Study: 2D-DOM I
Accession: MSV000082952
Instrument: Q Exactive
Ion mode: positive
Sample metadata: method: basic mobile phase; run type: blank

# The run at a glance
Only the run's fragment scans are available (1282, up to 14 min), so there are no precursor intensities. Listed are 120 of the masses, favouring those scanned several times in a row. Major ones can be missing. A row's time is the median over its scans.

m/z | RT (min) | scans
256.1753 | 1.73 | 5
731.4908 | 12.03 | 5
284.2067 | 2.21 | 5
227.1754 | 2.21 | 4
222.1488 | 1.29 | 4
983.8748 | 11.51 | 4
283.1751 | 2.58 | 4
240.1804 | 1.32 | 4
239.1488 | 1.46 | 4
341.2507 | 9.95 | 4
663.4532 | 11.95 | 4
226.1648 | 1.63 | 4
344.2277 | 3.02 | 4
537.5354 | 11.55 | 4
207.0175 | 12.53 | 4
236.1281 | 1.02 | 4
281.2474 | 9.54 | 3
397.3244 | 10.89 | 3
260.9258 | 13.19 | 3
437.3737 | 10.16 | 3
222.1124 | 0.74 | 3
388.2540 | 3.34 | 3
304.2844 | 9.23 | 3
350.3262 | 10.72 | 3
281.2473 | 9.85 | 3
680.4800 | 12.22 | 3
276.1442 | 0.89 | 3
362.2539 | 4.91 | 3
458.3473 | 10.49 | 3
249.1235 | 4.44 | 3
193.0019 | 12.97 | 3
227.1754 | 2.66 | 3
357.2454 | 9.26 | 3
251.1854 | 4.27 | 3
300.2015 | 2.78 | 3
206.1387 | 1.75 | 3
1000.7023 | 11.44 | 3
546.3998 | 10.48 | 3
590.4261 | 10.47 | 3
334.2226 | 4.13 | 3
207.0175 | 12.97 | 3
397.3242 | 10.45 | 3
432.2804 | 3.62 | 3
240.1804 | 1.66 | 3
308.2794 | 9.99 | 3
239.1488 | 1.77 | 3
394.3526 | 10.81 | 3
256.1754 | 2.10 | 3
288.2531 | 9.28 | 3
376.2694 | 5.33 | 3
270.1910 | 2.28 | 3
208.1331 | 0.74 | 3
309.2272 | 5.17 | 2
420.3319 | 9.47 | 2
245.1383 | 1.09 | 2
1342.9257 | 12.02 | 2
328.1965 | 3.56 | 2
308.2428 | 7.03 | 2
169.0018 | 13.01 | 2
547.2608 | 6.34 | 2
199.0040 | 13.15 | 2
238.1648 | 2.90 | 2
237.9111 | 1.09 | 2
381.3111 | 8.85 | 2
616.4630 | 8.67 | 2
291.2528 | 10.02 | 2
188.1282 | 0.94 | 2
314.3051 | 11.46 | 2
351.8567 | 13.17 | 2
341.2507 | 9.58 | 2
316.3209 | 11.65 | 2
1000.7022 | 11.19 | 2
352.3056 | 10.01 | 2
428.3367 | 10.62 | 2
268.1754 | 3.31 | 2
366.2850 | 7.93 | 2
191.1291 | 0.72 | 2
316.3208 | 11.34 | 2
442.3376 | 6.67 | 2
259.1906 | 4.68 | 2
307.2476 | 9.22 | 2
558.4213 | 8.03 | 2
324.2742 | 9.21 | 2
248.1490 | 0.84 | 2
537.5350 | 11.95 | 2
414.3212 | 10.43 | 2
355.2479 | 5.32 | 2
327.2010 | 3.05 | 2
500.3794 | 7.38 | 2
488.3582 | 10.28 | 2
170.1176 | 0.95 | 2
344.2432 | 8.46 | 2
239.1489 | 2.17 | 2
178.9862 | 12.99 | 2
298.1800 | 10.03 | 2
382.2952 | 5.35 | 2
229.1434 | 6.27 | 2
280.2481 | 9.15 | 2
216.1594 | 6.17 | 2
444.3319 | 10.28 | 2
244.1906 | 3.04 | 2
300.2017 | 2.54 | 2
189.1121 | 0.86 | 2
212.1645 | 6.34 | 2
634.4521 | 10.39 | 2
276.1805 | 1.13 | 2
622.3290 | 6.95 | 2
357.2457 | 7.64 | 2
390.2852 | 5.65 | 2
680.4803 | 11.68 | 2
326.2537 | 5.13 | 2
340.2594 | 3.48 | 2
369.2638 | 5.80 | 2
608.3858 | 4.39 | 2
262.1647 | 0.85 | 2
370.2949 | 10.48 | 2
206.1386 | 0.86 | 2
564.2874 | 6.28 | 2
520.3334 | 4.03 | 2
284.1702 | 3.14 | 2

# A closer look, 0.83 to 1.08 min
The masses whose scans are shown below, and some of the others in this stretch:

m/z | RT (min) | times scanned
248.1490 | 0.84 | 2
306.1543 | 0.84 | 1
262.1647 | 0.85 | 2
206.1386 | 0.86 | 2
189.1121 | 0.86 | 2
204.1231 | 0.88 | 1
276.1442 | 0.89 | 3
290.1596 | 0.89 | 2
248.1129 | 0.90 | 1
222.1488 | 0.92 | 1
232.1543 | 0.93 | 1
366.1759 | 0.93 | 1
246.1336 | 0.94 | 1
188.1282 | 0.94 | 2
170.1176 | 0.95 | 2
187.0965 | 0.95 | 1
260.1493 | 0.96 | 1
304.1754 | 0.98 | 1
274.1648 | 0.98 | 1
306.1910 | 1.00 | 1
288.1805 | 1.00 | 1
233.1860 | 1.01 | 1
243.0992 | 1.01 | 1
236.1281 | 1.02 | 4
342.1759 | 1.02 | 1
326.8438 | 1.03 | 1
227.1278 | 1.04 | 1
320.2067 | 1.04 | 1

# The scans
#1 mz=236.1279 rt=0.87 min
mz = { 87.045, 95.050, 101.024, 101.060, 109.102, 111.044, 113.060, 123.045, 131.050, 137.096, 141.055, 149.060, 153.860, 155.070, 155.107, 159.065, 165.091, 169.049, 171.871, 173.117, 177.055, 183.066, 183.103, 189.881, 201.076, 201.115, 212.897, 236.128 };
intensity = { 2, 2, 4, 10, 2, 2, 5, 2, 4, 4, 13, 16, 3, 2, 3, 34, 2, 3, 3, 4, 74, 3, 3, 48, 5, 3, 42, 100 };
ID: Ion formula C13H18NO3+; adduct and structure open. This scan alone may not settle the call.

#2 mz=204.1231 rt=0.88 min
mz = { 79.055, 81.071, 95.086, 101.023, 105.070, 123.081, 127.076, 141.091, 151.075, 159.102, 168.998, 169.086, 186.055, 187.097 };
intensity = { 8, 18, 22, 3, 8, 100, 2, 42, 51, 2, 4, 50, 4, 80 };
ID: Ion formula C9H18NO4+; adduct and structure open. Estimated probability 1.00.
Peaks:
  m/z 79.055 C6H7+
  m/z 81.071 C6H9+
  m/z 95.086 C7H11+
  m/z 105.070 C8H9+
  m/z 123.081 C8H11O+
  m/z 141.091 C8H13O2+
  m/z 151.075 C9H11O2+
  m/z 169.086 C9H13O3+
  m/z 187.097 C9H15O4+

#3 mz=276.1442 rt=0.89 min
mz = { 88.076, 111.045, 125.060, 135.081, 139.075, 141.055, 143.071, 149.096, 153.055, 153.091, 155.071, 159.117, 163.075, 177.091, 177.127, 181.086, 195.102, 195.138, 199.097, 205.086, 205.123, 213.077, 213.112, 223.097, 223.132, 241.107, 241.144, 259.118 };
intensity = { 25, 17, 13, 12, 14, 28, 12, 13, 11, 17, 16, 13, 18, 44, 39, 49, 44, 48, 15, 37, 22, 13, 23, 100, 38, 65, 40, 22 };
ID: Ion formula C12H22NO6+; adduct and structure open. Estimated probability 1.00.
Peaks:
  m/z 111.045 C6H7O2+
  m/z 125.060 C7H9O2+
  m/z 135.081 C9H11O+
  m/z 139.075 C8H11O2+
  m/z 141.055 C7H9O3+
  m/z 143.071 C7H11O3+
  m/z 149.096 C10H13O+
  m/z 153.091 C9H13O2+
  m/z 155.071 C8H11O3+
  m/z 163.075 C10H11O2+
  m/z 177.091 C11H13O2+
  m/z 181.086 C10H13O3+
  m/z 195.102 C11H15O3+
  m/z 199.097 C10H15O4+
  m/z 205.086 C12H13O3+
  m/z 213.112 C11H17O4+
  m/z 223.097 C12H15O4+
  m/z 241.107 C12H17O5+
  m/z 259.118 C12H19O6+

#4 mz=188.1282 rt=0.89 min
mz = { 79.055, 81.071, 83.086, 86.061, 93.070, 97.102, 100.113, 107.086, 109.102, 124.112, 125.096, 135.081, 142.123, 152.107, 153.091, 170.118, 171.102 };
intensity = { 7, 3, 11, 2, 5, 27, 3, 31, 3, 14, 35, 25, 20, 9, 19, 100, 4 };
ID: [M+H]+ of C9H17NO3; best candidate, uncertain: 9-amino-9-oxononanoic acid, NC(=O)CCCCCCCC(=O)O. Estimated probability 0.53. Class: Fatty Acyls.
Candidates for C9H17NO3 [M+H]+, with the chance of each:
  9-amino-9-oxononanoic acid, NC(=O)CCCCCCCC(=O)O (0.53)
  8-amino-7-oxononanoic acid, CC(N)C(=O)CCCCCC(=O)O (0.07)
  8-amino-2-methyl-8-oxooctanoic acid, CC(CCCCCC(N)=O)C(=O)O (0.05)
  something else (0.35)
Peaks:
  m/z 79.055 C6H7+
  m/z 83.086 C6H11+
  m/z 93.070 C7H9+
  m/z 97.102 C7H13+
  m/z 107.086 C8H11+
  m/z 124.112 C8H14N+
  m/z 125.096 C8H13O+
  m/z 135.081 C9H11O+
  m/z 142.123 C8H16NO+
  m/z 152.107 C9H14NO+
  m/z 153.091 C9H13O2+
  m/z 170.118 C9H16NO2+
  m/z 171.102 C9H15O3+

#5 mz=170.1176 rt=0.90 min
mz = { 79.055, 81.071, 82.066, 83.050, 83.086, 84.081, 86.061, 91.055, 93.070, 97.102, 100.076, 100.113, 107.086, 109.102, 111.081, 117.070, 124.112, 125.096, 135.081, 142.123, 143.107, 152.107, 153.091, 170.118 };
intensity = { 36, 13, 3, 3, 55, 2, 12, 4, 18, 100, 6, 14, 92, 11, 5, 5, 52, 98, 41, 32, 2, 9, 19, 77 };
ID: Elutes with scan 4, and together they fit one molecule, C9H17NO3, as [M+H]+ there and [M+H-H2O]+ here. The ion is then C9H16NO2+.
Peaks:
  m/z 79.055 C6H7+
  m/z 81.071 C6H9+
  m/z 83.086 C6H11+
  m/z 86.061 C4H8NO+
  m/z 93.070 C7H9+
  m/z 97.102 C7H13+
  m/z 100.076 C5H10NO+
  m/z 100.113 C6H14N+
  m/z 107.086 C8H11+
  m/z 109.102 C8H13+
  m/z 111.081 C7H11O+
  m/z 117.070 C9H9+
  m/z 124.112 C8H14N+
  m/z 125.096 C8H13O+
  m/z 135.081 C9H11O+
  m/z 142.123 C8H16NO+
  m/z 152.107 C9H14NO+
  m/z 153.091 C9H13O2+
  m/z 170.118 precursor

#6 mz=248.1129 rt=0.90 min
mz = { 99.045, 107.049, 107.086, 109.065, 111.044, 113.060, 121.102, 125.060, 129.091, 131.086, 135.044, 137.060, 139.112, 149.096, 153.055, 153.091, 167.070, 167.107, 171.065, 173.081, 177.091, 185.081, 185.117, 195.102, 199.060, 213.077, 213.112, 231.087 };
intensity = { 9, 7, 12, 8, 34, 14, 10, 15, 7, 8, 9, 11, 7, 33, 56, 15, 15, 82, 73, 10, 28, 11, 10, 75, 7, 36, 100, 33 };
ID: Likely formula C10H14O6 ([M+NH4]+, ion C10H18NO6+).

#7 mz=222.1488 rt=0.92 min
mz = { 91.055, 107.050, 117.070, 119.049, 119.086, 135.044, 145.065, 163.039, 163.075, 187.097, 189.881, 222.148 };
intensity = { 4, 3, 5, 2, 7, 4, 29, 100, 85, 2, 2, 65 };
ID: Ion formula C13H20NO2+; adduct and structure open. Estimated probability 0.96.
Peaks:
  m/z 91.055 C7H7+
  m/z 117.070 C9H9+
  m/z 119.086 C9H11+
  m/z 145.065 C10H9O+
  m/z 163.075 C10H11O2+
  m/z 222.148 precursor

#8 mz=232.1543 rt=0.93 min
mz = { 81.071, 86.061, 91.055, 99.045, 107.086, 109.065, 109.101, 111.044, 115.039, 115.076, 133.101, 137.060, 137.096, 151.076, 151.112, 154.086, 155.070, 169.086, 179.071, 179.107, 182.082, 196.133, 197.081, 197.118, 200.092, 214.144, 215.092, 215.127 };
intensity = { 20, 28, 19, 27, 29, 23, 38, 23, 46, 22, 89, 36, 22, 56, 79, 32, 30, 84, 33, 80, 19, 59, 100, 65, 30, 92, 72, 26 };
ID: Ion formula C11H22NO4+; adduct and structure open. Estimated probability 0.98.
Peaks:
  m/z 81.071 C6H9+
  m/z 91.055 C7H7+
  m/z 99.045 C5H7O2+
  m/z 107.086 C8H11+
  m/z 109.065 C7H9O+
  m/z 109.101 C8H13+
  m/z 111.044 C6H7O2+
  m/z 115.039 C5H7O3+
  m/z 115.076 C6H11O2+
  m/z 133.101 C10H13+
  m/z 137.060 C8H9O2+
  m/z 137.096 C9H13O+
  m/z 151.076 C9H11O2+
  m/z 151.112 C10H15O+
  m/z 154.086 C8H12NO2+
  m/z 155.070 C8H11O3+
  m/z 169.086 C9H13O3+
  m/z 179.107 C11H15O2+
  m/z 196.133 C11H18NO2+
  m/z 197.118 C11H17O3+
  m/z 214.144 C11H20NO3+

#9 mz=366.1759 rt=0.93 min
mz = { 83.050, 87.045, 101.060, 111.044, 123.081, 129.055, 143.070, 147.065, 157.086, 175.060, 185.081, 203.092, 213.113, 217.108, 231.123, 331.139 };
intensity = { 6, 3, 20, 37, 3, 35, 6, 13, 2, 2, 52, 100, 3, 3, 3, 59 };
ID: Likely formula C15H24O9 ([M+NH4]+, ion C15H28NO9+). Estimated probability 0.98.
Candidates for C15H24O9 [M+NH4]+, with the chance of each:
  O=C(O)CCCCC(=O)OCC(CO)OC(=O)CCCCC(=O)O (0.30)
  O=C(O)CCCCC(=O)OCC(O)COC(=O)CCCCC(=O)O (in silico) (0.10)
  something else (0.60)
Peaks:
  m/z 83.050 C5H7O+
  m/z 101.060 C5H9O2+
  m/z 111.044 C6H7O2+
  m/z 129.055 C6H9O3+
  m/z 143.070 C7H11O3+
  m/z 147.065 C6H11O4+
  m/z 185.081 C9H13O4+
  m/z 203.092 C9H15O5+
  m/z 331.139 C15H23O8+

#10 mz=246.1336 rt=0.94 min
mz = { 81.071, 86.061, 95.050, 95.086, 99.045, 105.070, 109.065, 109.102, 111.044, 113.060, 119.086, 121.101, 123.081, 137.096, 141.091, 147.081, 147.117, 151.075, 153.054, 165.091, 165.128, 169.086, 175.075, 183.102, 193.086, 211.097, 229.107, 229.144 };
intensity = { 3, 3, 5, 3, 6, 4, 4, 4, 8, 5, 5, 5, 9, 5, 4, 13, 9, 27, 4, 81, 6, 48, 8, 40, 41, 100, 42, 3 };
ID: Likely formula C11H16O5 ([M+NH4]+, ion C11H20NO5+). Estimated probability 0.90.
Peaks:
  m/z 95.050 C6H7O+
  m/z 99.045 C5H7O2+
  m/z 111.044 C6H7O2+
  m/z 113.060 C6H9O2+
  m/z 119.086 C9H11+
  m/z 121.101 C9H13+
  m/z 123.081 C8H11O+
  m/z 137.096 C9H13O+
  m/z 147.081 C10H11O+
  m/z 151.075 C9H11O2+
  m/z 153.054 C8H9O3+
  m/z 165.091 C10H13O2+
  m/z 169.086 C9H13O3+
  m/z 175.075 C11H11O2+
  m/z 183.102 C10H15O3+
  m/z 193.086 C11H13O3+
  m/z 211.097 C11H15O4+
  m/z 229.107 C11H17O5+

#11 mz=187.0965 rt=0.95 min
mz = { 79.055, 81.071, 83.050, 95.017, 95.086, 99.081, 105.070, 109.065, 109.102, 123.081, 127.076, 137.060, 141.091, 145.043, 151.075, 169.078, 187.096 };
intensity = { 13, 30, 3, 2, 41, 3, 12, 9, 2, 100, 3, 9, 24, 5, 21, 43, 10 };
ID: Likely formula C9H14O4 ([M+H]+, ion C9H15O4+). Estimated probability 0.89.
Peaks:
  m/z 79.055 C6H7+
  m/z 81.071 C6H9+
  m/z 95.086 C7H11+
  m/z 105.070 C8H9+
  m/z 109.065 C7H9O+
  m/z 123.081 C8H11O+
  m/z 137.060 C8H9O2+
  m/z 141.091 C8H13O2+
  m/z 151.075 C9H11O2+
  m/z 187.096 precursor

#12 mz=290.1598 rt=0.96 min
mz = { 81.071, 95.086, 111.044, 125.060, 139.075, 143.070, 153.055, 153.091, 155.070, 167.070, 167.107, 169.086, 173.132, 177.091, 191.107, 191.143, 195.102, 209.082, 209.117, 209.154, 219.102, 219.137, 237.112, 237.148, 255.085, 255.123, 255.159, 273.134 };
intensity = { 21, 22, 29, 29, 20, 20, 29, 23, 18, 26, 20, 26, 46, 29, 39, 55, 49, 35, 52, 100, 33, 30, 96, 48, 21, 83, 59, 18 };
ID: Ion formula probably C13H24NO6+. Estimated probability 0.84.
Peaks:
  m/z 81.071 C6H9+
  m/z 95.086 C7H11+
  m/z 111.044 C6H7O2+
  m/z 125.060 C7H9O2+
  m/z 139.075 C8H11O2+
  m/z 143.070 C7H11O3+
  m/z 153.055 C8H9O3+
  m/z 153.091 C9H13O2+
  m/z 155.070 C8H11O3+
  m/z 167.107 C10H15O2+
  m/z 169.086 C9H13O3+
  m/z 177.091 C11H13O2+
  m/z 191.107 C12H15O2+
  m/z 195.102 C11H15O3+
  m/z 209.082 C11H13O4+
  m/z 209.117 C12H17O3+
  m/z 219.102 C13H15O3+
  m/z 237.112 C13H17O4+
  m/z 255.123 C13H19O5+
  m/z 273.134 C13H21O6+

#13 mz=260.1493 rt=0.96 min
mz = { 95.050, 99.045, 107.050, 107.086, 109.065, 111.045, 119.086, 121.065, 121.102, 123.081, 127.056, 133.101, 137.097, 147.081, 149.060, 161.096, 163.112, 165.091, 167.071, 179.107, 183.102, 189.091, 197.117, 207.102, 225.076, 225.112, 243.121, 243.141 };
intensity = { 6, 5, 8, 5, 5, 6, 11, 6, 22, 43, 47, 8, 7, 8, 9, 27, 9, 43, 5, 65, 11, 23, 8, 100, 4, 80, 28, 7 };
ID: Ion formula C12H22NO5+; adduct and structure open. Estimated probability 1.00.
Peaks:
  m/z 95.050 C6H7O+
  m/z 99.045 C5H7O2+
  m/z 107.050 C7H7O+
  m/z 107.086 C8H11+
  m/z 109.065 C7H9O+
  m/z 111.045 C6H7O2+
  m/z 119.086 C9H11+
  m/z 121.065 C8H9O+
  m/z 121.102 C9H13+
  m/z 123.081 C8H11O+
  m/z 133.101 C10H13+
  m/z 137.097 C9H13O+
  m/z 147.081 C10H11O+
  m/z 149.060 C9H9O2+
  m/z 161.096 C11H13O+
  m/z 163.112 C11H15O+
  m/z 165.091 C10H13O2+
  m/z 167.071 C9H11O3+
  m/z 179.107 C11H15O2+
  m/z 183.102 C10H15O3+
  m/z 189.091 C12H13O2+
  m/z 207.102 C12H15O3+
  m/z 225.112 C12H17O4+

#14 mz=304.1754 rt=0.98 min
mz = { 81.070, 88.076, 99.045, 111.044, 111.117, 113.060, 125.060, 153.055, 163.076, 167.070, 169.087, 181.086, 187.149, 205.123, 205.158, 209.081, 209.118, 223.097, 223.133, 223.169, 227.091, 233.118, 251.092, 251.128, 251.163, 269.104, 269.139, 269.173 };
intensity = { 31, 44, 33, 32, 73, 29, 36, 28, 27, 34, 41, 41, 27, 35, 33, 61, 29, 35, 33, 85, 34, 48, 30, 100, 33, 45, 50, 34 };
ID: Ion formula probably C14H26NO6+. Estimated probability 0.86.
Peaks:
  m/z 81.070 C6H9+
  m/z 88.076 C4H10NO+
  m/z 99.045 C5H7O2+
  m/z 111.044 C6H7O2+
  m/z 111.117 C8H15+
  m/z 113.060 C6H9O2+
  m/z 125.060 C7H9O2+
  m/z 153.055 C8H9O3+
  m/z 163.076 C10H11O2+
  m/z 167.070 C9H11O3+
  m/z 169.087 C9H13O3+
  m/z 205.123 C13H17O2+
  m/z 209.081 C11H13O4+
  m/z 209.118 C12H17O3+
  m/z 223.097 C12H15O4+
  m/z 223.133 C13H19O3+
  m/z 233.118 C14H17O3+
  m/z 251.128 C14H19O4+
  m/z 269.139 C14H21O5+

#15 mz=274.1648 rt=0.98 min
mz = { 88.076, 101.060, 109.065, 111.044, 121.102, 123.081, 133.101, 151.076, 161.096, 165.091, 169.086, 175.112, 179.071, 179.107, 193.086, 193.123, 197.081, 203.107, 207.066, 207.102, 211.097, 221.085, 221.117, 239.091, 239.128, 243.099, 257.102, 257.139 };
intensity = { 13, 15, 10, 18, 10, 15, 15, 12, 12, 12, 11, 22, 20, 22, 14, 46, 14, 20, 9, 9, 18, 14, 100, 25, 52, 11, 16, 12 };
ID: Likely formula C13H20O5 ([M+NH4]+, ion C13H24NO5+). Estimated probability 0.91.
Peaks:
  m/z 101.060 C5H9O2+
  m/z 109.065 C7H9O+
  m/z 111.044 C6H7O2+
  m/z 121.102 C9H13+
  m/z 123.081 C8H11O+
  m/z 133.101 C10H13+
  m/z 161.096 C11H13O+
  m/z 165.091 C10H13O2+
  m/z 169.086 C9H13O3+
  m/z 175.112 C12H15O+
  m/z 179.071 C10H11O3+
  m/z 179.107 C11H15O2+
  m/z 193.086 C11H13O3+
  m/z 193.123 C12H17O2+
  m/z 197.081 C10H13O4+
  m/z 203.107 C13H15O2+
  m/z 207.102 C12H15O3+
  m/z 211.097 C11H15O4+
  m/z 221.117 C13H17O3+
  m/z 239.128 C13H19O4+
  m/z 257.139 C13H21O5+

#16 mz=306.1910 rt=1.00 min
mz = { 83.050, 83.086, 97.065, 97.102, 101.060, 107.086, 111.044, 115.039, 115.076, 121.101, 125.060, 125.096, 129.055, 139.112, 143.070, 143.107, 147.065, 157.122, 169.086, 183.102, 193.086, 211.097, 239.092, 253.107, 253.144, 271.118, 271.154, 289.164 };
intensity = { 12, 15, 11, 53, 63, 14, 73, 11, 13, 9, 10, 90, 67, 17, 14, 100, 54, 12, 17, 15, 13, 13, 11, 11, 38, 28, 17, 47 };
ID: Ion formula C14H28NO6+; adduct and structure open. Estimated probability 1.00.
Peaks:
  m/z 83.050 C5H7O+
  m/z 83.086 C6H11+
  m/z 97.065 C6H9O+
  m/z 97.102 C7H13+
  m/z 101.060 C5H9O2+
  m/z 107.086 C8H11+
  m/z 111.044 C6H7O2+
  m/z 115.039 C5H7O3+
  m/z 115.076 C6H11O2+
  m/z 121.101 C9H13+
  m/z 125.060 C7H9O2+
  m/z 125.096 C8H13O+
  m/z 129.055 C6H9O3+
  m/z 139.112 C9H15O+
  m/z 143.070 C7H11O3+
  m/z 143.107 C8H15O2+
  m/z 147.065 C6H11O4+
  m/z 157.122 C9H17O2+
  m/z 193.086 C11H13O3+
  m/z 211.097 C11H15O4+
  m/z 253.144 C14H21O4+
  m/z 271.154 C14H23O5+

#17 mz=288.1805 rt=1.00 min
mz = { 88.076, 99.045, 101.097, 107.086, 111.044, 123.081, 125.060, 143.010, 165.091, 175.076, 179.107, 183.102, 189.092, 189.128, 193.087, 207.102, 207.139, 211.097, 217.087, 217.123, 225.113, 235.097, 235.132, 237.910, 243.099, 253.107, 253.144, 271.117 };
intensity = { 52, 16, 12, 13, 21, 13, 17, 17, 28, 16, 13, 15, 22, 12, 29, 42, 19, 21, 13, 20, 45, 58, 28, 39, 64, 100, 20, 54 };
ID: Ion formula C14H26NO5+; adduct and structure open. Estimated probability 0.96.
Peaks:
  m/z 99.045 C5H7O2+
  m/z 101.097 C6H13O+
  m/z 107.086 C8H11+
  m/z 111.044 C6H7O2+
  m/z 123.081 C8H11O+
  m/z 125.060 C7H9O2+
  m/z 175.076 C11H11O2+
  m/z 179.107 C11H15O2+
  m/z 183.102 C10H15O3+
  m/z 189.092 C12H13O2+
  m/z 189.128 C13H17O+
  m/z 193.087 C11H13O3+
  m/z 207.102 C12H15O3+
  m/z 207.139 C13H19O2+
  m/z 211.097 C11H15O4+
  m/z 217.123 C14H17O2+
  m/z 225.113 C12H17O4+
  m/z 253.144 C14H21O4+

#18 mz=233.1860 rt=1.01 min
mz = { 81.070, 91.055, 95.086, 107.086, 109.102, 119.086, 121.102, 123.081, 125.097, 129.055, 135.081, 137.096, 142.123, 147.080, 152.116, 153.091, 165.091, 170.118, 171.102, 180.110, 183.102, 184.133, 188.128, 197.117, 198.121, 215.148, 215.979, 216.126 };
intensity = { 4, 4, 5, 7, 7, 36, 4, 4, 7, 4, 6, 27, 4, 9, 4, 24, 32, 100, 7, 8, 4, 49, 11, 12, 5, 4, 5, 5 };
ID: Ion formula probably C11H25N2O3+. Estimated probability 0.58.
Peaks:
  m/z 91.055 C7H7+
  m/z 95.086 C7H11+
  m/z 107.086 C8H11+
  m/z 109.102 C8H13+
  m/z 119.086 C9H11+
  m/z 125.097 C8H13O+
  m/z 137.096 C9H13O+
  m/z 142.123 C8H16NO+
  m/z 170.118 C9H16NO2+
  m/z 184.133 C10H18NO2+
  m/z 188.128 C9H18NO3+

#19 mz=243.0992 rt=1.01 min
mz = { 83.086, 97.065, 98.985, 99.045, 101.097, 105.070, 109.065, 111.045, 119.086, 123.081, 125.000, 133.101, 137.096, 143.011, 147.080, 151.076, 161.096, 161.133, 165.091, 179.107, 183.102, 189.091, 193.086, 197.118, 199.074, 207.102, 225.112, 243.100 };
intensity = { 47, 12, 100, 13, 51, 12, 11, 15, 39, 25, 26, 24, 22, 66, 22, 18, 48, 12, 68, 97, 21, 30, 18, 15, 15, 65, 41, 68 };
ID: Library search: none. No confident formula. Small ions: 161.096 C11H13O+, 147.080 C10H11O+, 137.096 C9H13O+, 133.101 C10H13+, 123.081 C8H11O+, 119.086 C9H11+, 111.045 C6H7O2+, 109.065 C7H9O+, 105.070 C8H9+, 101.097 C6H13O+, 99.045 C5H7O2+, 97.065 C6H9O+, 83.086 C6H11+.

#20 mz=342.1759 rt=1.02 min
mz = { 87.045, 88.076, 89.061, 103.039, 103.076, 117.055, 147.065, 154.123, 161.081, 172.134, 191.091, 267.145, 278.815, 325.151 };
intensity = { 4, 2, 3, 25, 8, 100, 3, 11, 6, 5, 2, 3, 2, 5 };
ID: Ion formula C13H28NO9+; adduct and structure open. Estimated probability 0.99. Class: Carboxylic acids and derivatives.
Peaks:
  m/z 103.039 C4H7O3+
  m/z 103.076 C5H11O2+
  m/z 117.055 C5H9O3+
  m/z 154.123 C9H16NO+
  m/z 161.081 C7H13O4+
  m/z 172.134 C9H18NO2+
  m/z 325.151 C13H25O9+

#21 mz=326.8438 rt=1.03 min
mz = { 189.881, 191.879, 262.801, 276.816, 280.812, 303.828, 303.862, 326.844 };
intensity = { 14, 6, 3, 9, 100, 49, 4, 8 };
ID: Likely inorganic or metal-containing ion. Estimated probability 0.80.

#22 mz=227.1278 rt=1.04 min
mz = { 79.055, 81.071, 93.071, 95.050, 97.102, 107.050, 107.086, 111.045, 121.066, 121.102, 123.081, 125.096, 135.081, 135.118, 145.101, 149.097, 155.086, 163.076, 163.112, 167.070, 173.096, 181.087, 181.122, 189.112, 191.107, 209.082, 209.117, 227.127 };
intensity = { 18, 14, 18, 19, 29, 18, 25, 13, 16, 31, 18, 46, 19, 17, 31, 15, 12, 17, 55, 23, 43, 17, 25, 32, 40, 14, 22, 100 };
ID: Ion formula C12H19O4+; adduct and structure open. Estimated probability 1.00.
Peaks:
  m/z 79.055 C6H7+
  m/z 81.071 C6H9+
  m/z 93.071 C7H9+
  m/z 95.050 C6H7O+
  m/z 97.102 C7H13+
  m/z 107.050 C7H7O+
  m/z 107.086 C8H11+
  m/z 111.045 C6H7O2+
  m/z 121.066 C8H9O+
  m/z 121.102 C9H13+
  m/z 123.081 C8H11O+
  m/z 125.096 C8H13O+
  m/z 135.081 C9H11O+
  m/z 135.118 C10H15+
  m/z 145.101 C11H13+
  m/z 149.097 C10H13O+
  m/z 155.086 C12H11+
  m/z 163.076 C10H11O2+
  m/z 163.112 C11H15O+
  m/z 167.070 C9H11O3+
  m/z 173.096 C12H13O+
  m/z 181.087 C10H13O3+
  m/z 181.122 C11H17O2+
  m/z 189.112 C9H17O4+
  m/z 191.107 C12H15O2+
  m/z 227.127 precursor

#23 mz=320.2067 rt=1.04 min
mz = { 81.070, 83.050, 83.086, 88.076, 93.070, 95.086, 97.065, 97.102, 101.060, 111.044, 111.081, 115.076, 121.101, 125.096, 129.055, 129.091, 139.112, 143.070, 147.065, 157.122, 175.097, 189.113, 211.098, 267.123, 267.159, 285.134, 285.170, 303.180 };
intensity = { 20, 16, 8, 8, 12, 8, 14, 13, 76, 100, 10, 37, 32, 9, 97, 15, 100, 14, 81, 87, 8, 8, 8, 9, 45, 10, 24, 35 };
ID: Ion formula C15H30NO6+; adduct and structure open. Estimated probability 1.00.
Peaks:
  m/z 81.070 C6H9+
  m/z 83.050 C5H7O+
  m/z 83.086 C6H11+
  m/z 93.070 C7H9+
  m/z 95.086 C7H11+
  m/z 97.065 C6H9O+
  m/z 97.102 C7H13+
  m/z 101.060 C5H9O2+
  m/z 111.044 C6H7O2+
  m/z 111.081 C7H11O+
  m/z 115.076 C6H11O2+
  m/z 121.101 C9H13+
  m/z 125.096 C8H13O+
  m/z 129.055 C6H9O3+
  m/z 129.091 C7H13O2+
  m/z 139.112 C9H15O+
  m/z 143.070 C7H11O3+
  m/z 147.065 C6H11O4+
  m/z 157.122 C9H17O2+
  m/z 175.097 C8H15O4+
  m/z 189.113 C9H17O4+
  m/z 267.159 C15H23O4+
  m/z 285.170 C15H25O5+
  m/z 303.180 C15H27O6+

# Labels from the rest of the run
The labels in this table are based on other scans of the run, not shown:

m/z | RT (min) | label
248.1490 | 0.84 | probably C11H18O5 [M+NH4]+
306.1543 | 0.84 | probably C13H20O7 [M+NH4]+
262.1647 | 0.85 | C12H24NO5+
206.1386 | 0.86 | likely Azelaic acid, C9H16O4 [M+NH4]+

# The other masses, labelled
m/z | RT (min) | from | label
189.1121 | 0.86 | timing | probably [M+H]+ of the molecule that gives 206.1386 (likely Azelaic acid)
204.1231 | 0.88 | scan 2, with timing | probably [M+NH4]+ of the molecule that gives 187.0965 (C9H14O4)
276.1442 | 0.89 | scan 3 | C12H22NO6+
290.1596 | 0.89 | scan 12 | tentatively C13H24NO6+
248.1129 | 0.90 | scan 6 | probably C10H14O6 [M+NH4]+
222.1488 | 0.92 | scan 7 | C13H20NO2+
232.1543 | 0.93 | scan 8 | C11H22NO4+
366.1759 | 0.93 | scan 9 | probably C15H24O9 [M+NH4]+
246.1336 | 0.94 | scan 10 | probably C11H16O5 [M+NH4]+
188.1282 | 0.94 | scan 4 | tentatively 9-amino-9-oxononanoic acid, C9H17NO3 [M+H]+
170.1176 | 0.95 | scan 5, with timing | probably [M+H-H2O]+ of the molecule that gives 188.1282 (tentatively 9-amino-9-oxononanoic acid)
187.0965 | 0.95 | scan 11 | probably C9H14O4 [M+H]+
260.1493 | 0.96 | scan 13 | C12H22NO5+
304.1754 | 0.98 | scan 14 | tentatively C14H26NO6+
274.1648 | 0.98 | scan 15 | probably C13H20O5 [M+NH4]+
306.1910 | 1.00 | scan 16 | C14H28NO6+
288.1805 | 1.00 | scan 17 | C14H26NO5+
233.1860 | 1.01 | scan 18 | tentatively C11H25N2O3+
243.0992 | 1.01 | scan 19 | unknown
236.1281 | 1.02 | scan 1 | probably C13H18NO3+
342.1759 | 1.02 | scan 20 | C13H28NO9+
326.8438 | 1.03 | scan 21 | probably an inorganic or metal-containing ion
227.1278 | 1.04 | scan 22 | C12H19O4+
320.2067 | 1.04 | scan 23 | C15H30NO6+

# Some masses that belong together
- At 0.86 min, 2 masses probably come from one molecule, likely Azelaic acid (C9H16O4): 206.1386 [M+NH4]+ and 189.1121 [M+H]+.
- At 0.94 min, 2 masses probably come from one molecule, tentatively 9-amino-9-oxononanoic acid (C9H17NO3): 188.1282 [M+H]+ and 170.1176 [M+H-H2O]+.
- At 0.95 min, 2 masses probably come from one molecule, C9H14O4: 187.0965 [M+H]+ and 204.1231 [M+NH4]+.